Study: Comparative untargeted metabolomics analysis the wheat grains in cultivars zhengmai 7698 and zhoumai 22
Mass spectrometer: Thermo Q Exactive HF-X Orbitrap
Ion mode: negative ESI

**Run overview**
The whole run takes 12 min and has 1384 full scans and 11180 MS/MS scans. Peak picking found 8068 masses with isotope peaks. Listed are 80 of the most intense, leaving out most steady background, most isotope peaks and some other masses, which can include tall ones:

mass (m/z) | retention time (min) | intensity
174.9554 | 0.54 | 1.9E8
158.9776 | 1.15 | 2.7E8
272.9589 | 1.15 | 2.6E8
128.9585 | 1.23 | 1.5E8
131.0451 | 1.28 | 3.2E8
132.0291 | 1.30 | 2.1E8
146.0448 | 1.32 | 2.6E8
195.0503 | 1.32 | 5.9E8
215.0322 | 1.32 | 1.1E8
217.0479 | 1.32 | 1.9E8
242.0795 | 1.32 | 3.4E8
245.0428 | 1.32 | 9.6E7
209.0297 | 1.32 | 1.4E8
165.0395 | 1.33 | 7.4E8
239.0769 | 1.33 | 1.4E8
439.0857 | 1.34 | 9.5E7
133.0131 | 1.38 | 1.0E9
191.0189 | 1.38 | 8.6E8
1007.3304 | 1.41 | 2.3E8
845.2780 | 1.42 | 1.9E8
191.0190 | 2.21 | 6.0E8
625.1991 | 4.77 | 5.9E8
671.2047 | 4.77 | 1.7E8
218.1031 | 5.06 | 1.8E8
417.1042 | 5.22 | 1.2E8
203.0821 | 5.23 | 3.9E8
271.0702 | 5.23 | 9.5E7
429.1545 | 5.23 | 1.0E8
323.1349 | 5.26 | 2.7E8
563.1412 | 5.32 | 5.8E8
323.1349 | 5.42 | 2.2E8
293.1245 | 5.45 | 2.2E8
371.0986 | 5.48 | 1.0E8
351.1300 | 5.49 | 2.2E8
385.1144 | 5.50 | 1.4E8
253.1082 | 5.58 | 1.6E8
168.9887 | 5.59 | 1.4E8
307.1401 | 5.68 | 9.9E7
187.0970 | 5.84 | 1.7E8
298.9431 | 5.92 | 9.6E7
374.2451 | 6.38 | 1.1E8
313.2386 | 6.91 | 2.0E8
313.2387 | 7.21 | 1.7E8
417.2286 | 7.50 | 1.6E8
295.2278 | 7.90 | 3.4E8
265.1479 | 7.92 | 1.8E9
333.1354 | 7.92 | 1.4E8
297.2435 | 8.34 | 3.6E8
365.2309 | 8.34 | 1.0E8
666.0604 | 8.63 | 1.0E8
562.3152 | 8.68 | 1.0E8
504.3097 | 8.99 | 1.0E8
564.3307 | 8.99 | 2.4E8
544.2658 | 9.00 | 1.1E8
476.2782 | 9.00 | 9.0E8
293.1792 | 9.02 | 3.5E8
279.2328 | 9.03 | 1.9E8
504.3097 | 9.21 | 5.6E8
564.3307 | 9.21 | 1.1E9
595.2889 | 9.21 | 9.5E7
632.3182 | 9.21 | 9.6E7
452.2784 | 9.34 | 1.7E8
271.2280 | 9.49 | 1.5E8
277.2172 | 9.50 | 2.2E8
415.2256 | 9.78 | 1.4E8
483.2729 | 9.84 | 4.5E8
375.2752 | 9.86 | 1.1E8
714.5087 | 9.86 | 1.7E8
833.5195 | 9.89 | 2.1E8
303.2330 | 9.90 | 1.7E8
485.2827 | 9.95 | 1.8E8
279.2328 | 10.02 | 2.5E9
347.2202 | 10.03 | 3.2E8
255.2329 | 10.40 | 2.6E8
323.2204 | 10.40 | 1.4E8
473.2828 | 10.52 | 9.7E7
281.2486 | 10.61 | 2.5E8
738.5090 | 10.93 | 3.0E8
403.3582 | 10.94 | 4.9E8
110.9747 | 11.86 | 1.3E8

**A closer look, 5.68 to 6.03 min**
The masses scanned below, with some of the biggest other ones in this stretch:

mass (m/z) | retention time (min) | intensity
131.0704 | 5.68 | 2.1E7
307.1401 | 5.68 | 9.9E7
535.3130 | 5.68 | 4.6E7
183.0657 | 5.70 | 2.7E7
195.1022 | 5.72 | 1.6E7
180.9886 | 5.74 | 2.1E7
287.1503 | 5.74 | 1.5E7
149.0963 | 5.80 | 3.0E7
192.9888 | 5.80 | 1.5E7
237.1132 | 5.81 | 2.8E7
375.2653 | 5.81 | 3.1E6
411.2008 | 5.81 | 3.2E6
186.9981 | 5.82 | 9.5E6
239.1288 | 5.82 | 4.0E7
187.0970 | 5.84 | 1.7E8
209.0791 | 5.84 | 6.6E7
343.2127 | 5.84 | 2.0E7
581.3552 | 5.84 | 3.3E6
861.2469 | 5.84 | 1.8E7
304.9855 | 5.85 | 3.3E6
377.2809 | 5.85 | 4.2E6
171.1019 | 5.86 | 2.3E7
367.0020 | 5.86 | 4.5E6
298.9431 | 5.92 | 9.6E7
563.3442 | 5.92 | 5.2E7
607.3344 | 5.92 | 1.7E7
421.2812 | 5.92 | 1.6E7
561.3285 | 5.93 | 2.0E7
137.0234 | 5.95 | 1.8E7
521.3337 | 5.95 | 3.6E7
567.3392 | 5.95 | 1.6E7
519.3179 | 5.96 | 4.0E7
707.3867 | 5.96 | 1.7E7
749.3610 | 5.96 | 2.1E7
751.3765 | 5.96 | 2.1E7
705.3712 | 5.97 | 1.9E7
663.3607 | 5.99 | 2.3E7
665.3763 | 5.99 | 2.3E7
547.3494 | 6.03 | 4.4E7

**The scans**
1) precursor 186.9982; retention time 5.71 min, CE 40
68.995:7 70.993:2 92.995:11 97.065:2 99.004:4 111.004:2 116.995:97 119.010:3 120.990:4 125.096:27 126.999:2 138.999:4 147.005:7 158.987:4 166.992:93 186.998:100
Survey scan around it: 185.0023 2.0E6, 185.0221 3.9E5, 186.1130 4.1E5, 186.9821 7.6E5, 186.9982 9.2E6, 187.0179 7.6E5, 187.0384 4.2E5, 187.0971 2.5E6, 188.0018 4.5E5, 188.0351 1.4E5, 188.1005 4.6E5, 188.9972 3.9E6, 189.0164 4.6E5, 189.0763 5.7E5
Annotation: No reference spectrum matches. Formula: undetermined. Precursor loses HF to 166.992.

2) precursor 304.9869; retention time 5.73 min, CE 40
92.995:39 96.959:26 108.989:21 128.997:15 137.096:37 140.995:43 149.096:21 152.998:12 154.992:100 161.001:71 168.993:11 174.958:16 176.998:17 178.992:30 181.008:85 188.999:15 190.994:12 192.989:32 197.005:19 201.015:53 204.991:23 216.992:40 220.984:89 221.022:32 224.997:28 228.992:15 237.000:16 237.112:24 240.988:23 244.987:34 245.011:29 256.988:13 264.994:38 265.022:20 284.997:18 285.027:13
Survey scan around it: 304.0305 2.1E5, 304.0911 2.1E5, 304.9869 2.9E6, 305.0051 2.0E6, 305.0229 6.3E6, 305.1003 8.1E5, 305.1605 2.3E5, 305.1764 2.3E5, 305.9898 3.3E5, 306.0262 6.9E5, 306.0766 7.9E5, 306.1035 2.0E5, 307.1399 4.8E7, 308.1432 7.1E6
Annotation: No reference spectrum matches. Formula: undetermined. The spectrum may be mixed.

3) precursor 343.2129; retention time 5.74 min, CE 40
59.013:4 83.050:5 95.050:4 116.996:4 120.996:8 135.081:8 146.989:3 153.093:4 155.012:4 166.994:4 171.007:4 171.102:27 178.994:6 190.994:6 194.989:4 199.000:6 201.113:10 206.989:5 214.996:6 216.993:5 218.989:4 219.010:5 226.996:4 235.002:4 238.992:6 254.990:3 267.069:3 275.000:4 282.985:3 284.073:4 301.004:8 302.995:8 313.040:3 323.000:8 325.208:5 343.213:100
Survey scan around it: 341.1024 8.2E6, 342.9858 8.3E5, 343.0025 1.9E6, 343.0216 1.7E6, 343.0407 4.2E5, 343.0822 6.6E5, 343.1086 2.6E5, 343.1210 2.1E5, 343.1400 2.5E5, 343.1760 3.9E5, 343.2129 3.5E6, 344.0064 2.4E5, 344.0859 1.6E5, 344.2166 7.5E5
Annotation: Possibly a dimer of the ion at 171.102. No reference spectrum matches. Formula: undetermined. The spectrum may be mixed.

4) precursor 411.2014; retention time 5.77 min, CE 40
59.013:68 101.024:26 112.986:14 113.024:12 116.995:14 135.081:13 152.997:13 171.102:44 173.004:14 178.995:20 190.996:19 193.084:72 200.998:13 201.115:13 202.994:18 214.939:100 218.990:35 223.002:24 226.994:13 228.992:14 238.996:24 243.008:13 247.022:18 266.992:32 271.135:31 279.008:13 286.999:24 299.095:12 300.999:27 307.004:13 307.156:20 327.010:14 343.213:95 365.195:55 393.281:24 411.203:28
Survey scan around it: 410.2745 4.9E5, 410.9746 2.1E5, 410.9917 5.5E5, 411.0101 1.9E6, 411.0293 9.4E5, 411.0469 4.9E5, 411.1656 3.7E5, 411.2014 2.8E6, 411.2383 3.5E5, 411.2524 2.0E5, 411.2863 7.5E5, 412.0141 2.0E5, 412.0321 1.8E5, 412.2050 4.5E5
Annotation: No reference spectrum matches. Formula: undetermined. The spectrum may be mixed.

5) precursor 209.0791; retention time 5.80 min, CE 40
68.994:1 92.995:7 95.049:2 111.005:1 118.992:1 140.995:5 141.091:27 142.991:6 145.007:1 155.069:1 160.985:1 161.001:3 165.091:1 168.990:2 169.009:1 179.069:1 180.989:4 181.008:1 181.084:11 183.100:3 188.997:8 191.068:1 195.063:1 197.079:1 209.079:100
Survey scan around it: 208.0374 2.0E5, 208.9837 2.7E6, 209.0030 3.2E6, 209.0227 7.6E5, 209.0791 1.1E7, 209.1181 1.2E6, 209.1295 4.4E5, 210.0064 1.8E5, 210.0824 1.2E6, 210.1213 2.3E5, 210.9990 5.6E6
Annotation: [M+Na-2H]- of C9H16O4, probably Azelaic acid, O=C(O)CCCCCCCC(=O)O. Estimated probability 0.84. Class: Fatty Acyls. Another ion of the same compound would help confirm this.
Assigned peaks:
m/z 209.079 C9H14NaO4- (precursor)
m/z 195.063 C8H12NaO4- (CH2 lost)
m/z 181.084 C8H14NaO3- (CO lost)
m/z 141.091 C8H13O2- from *CCCCCCCC(=O)O
m/z 111.005 C3H4NaO3- (C6H10O lost)
m/z 95.049 C6H7O-
m/z 92.995 C3H2NaO2-

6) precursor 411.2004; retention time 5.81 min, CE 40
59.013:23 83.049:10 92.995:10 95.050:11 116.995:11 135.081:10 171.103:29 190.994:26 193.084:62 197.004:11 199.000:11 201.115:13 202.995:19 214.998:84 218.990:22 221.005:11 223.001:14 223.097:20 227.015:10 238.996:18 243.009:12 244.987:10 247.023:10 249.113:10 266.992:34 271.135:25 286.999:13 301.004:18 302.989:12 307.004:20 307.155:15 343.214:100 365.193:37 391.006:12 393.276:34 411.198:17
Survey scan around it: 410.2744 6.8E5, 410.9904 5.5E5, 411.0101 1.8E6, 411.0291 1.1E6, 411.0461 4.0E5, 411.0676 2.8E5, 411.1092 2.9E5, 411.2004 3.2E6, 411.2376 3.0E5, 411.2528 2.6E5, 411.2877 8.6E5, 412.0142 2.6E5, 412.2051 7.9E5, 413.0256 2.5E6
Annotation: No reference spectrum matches. Formula: undetermined. Precursor loses CH2O2 to 365.193. The spectrum may be mixed.

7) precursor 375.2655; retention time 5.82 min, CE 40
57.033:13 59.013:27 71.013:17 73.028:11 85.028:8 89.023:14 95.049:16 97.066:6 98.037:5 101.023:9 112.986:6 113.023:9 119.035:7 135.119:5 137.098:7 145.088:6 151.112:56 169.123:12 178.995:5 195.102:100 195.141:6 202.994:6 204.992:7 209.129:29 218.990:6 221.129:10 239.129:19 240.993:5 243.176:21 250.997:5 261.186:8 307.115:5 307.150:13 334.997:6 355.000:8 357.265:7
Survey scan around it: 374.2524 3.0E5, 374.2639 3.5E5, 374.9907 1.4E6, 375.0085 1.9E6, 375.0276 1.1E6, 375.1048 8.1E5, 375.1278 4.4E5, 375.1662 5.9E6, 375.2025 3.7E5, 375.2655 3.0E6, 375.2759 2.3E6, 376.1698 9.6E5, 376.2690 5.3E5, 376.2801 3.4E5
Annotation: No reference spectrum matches. Formula: undetermined. The spectrum may be mixed.

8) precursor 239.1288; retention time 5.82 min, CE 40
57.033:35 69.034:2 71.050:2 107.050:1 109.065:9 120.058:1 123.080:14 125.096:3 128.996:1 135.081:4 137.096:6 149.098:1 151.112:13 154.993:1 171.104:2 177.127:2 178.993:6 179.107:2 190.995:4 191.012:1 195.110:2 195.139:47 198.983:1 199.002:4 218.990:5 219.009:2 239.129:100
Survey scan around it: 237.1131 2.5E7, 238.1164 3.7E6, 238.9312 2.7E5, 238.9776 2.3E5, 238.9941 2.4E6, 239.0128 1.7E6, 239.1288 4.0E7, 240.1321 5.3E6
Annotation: Likely formula C13H20O4 ([M-H]-, ion C13H19O4-). Estimated probability 0.96.
Assigned peaks:
m/z 239.129 C13H19O4- (precursor)
m/z 195.139 C12H19O2- (CO2 lost)
m/z 179.107 C11H15O2- (C2H4O2 lost)
m/z 177.127 C12H17O- (CH2O3 lost)
m/z 151.112 C10H15O- (C3H4O3 lost)
m/z 137.096 C9H13O-
m/z 135.081 C9H11O-
m/z 125.096 C8H13O-
m/z 123.080 C8H11O-
m/z 109.065 C7H9O-
m/z 57.033 C3H5O-

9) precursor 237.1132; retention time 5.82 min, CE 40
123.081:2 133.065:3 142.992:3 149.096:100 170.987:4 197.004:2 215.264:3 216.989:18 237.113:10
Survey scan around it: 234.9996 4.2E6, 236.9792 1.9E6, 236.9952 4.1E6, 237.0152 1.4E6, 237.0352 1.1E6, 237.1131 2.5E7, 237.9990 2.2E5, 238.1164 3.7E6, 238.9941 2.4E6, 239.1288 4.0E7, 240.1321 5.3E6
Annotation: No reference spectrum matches. Candidate ion formulas, none certain: C13H17O4-, score 0.79. Top candidate: [M-H]- of C13H18O4.

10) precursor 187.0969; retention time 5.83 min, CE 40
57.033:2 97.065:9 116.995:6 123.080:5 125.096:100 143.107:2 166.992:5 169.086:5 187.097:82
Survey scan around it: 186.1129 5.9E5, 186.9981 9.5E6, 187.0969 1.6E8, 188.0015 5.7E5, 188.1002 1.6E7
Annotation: Elutes with scan 5, and the two masses fit one molecule, C9H16O4, as [M+Na-2H]- there and [M-H]- here. C9H16O4, seen as [M-H]-; assigned to Azelaic acid, O=C(O)CCCCCCCC(=O)O. Estimated probability 0.91. Class: Fatty Acyls.
Assigned peaks:
m/z 187.097 C9H15O4- (precursor)
m/z 169.086 C9H13O3- (H2O lost)
m/z 125.096 C8H13O- (CH2O3 lost)
m/z 123.080 C8H11O- (CH2O2 + H2O lost)
m/z 97.065 C6H9O- (C3H6O3 lost)
Ranked candidates for C9H16O4 [M-H]-:
Azelaic acid, O=C(O)CCCCCCCC(=O)O (0.91)
not listed (0.09)

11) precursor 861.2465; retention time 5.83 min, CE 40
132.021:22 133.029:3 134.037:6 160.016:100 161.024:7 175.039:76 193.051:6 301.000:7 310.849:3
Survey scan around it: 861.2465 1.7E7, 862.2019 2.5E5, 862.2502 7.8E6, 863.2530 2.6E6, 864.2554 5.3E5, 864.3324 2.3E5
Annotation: Tentatively COc1cc(C=CC(=O)OCC2OC(COC(C)=O)(OC3OC(COC(C)=O)C(OC(C)=O)C(OC(C)=O)C3O)C(OC(=O)C=Cc3ccc(O)c(OC)c3)C2O)ccc1O or a related isomer (C40H46O21, [M-H]-). Estimated probability 0.53. Class: Carboxylic acids and derivatives.
Assigned peaks:
m/z 175.039 C10H7O3-
m/z 161.024 C9H5O3-

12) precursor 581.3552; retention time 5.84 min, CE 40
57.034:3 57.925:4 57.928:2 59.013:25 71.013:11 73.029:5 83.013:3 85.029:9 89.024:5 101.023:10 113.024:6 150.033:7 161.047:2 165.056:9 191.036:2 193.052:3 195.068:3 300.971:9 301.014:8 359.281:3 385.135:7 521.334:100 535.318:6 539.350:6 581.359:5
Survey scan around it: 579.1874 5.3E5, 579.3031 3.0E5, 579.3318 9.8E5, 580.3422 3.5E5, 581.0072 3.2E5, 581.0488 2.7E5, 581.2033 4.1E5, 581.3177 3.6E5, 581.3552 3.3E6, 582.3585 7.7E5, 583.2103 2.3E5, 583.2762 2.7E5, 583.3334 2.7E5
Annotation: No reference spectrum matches. Formula: undetermined.

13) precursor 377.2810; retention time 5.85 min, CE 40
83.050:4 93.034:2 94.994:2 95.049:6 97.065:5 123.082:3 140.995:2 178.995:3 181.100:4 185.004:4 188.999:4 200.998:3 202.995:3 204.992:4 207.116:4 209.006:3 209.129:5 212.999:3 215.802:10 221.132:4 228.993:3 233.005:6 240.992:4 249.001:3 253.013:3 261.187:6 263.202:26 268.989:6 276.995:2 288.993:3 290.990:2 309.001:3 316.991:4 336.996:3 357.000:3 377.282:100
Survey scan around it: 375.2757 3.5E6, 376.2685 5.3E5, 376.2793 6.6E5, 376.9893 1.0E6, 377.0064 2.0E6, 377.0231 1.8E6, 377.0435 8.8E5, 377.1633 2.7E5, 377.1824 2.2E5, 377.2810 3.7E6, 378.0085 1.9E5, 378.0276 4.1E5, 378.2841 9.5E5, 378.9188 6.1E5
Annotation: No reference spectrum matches. Formula: undetermined. The spectrum may be mixed.

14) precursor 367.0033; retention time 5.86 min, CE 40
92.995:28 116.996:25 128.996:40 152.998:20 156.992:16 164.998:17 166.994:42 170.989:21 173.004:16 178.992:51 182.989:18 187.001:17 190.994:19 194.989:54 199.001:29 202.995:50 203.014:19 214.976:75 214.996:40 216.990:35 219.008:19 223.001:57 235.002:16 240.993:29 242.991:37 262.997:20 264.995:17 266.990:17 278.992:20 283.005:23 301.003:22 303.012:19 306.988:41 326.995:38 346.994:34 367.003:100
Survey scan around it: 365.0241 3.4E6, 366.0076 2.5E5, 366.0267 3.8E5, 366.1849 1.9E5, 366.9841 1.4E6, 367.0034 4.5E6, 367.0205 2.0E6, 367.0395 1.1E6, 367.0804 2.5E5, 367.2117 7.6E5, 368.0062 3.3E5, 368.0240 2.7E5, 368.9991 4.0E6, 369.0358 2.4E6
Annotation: Likely metal adduct ion. Estimated probability 0.60. The spectrum may be mixed.

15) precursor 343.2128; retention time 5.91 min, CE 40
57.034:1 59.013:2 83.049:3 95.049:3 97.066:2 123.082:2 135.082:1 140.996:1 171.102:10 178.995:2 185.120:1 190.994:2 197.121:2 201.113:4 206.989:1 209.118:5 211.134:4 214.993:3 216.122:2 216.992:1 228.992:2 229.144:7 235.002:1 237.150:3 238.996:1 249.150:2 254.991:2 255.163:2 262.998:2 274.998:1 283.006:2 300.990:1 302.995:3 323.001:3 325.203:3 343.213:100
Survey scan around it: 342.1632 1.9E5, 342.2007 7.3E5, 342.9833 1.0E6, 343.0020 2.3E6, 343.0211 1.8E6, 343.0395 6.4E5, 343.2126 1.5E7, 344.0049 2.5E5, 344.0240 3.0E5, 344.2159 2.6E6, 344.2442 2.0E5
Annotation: Possibly a dimer of the ion at 171.102. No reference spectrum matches. Formula: undetermined.

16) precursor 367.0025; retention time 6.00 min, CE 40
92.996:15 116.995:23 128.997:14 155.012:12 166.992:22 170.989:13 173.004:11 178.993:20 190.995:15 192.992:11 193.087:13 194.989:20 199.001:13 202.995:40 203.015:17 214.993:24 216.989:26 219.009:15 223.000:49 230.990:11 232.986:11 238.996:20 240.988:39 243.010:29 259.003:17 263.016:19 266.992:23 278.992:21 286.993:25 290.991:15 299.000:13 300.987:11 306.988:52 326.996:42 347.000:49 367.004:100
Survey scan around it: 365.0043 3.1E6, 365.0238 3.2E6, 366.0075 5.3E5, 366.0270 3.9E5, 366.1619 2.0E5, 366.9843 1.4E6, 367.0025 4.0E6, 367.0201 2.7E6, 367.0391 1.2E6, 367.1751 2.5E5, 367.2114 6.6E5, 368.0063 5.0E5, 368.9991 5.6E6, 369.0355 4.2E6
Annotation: Likely metal adduct ion. Estimated probability 0.60. The spectrum may be mixed.

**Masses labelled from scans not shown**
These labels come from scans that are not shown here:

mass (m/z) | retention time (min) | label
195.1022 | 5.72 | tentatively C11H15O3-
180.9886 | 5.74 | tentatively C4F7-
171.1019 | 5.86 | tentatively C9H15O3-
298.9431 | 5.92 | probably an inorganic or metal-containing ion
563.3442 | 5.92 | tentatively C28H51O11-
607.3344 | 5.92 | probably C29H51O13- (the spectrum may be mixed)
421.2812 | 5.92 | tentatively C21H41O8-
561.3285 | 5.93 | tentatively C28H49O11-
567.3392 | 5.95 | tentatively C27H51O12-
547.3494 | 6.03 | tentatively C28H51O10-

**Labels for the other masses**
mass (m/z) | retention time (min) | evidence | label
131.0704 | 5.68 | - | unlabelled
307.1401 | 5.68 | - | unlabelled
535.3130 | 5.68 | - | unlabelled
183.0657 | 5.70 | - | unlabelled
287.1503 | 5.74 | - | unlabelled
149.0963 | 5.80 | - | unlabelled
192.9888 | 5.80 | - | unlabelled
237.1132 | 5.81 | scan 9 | unlabelled
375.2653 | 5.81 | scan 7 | unlabelled
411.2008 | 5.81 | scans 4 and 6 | unlabelled
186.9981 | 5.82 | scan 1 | unlabelled
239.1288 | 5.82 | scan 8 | probably C13H20O4 [M-H]-
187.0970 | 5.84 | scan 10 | Azelaic acid, C9H16O4 [M-H]-
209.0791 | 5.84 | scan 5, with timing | probably [M+Na-2H]- of the molecule that gives 187.0970 (Azelaic acid)
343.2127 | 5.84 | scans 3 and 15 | unlabelled
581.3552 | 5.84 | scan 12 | unlabelled
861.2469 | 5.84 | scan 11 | tentatively COc1cc(C=CC(=O)OCC2OC(COC(C)=O)(OC3OC(COC(C)=O)C(OC(C)=O)C(OC(C)=O)C3O)C(OC(=O)C=Cc3ccc(O)c(OC)c3)C2O)ccc1O or an isomer, C40H46O21 [M-H]-
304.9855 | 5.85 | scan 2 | unlabelled
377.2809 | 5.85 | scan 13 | unlabelled
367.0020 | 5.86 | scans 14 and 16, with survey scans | probably an isotope peak of 365.0044
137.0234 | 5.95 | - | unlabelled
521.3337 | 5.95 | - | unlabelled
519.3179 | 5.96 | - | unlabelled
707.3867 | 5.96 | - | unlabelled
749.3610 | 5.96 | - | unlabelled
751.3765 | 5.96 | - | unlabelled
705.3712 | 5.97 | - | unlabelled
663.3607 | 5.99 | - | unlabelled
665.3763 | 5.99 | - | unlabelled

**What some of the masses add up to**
- At 5.84 min, 2 masses probably come from one molecule, Azelaic acid (C9H16O4): 187.0970 [M-H]- and 209.0791 [M+Na-2H]-.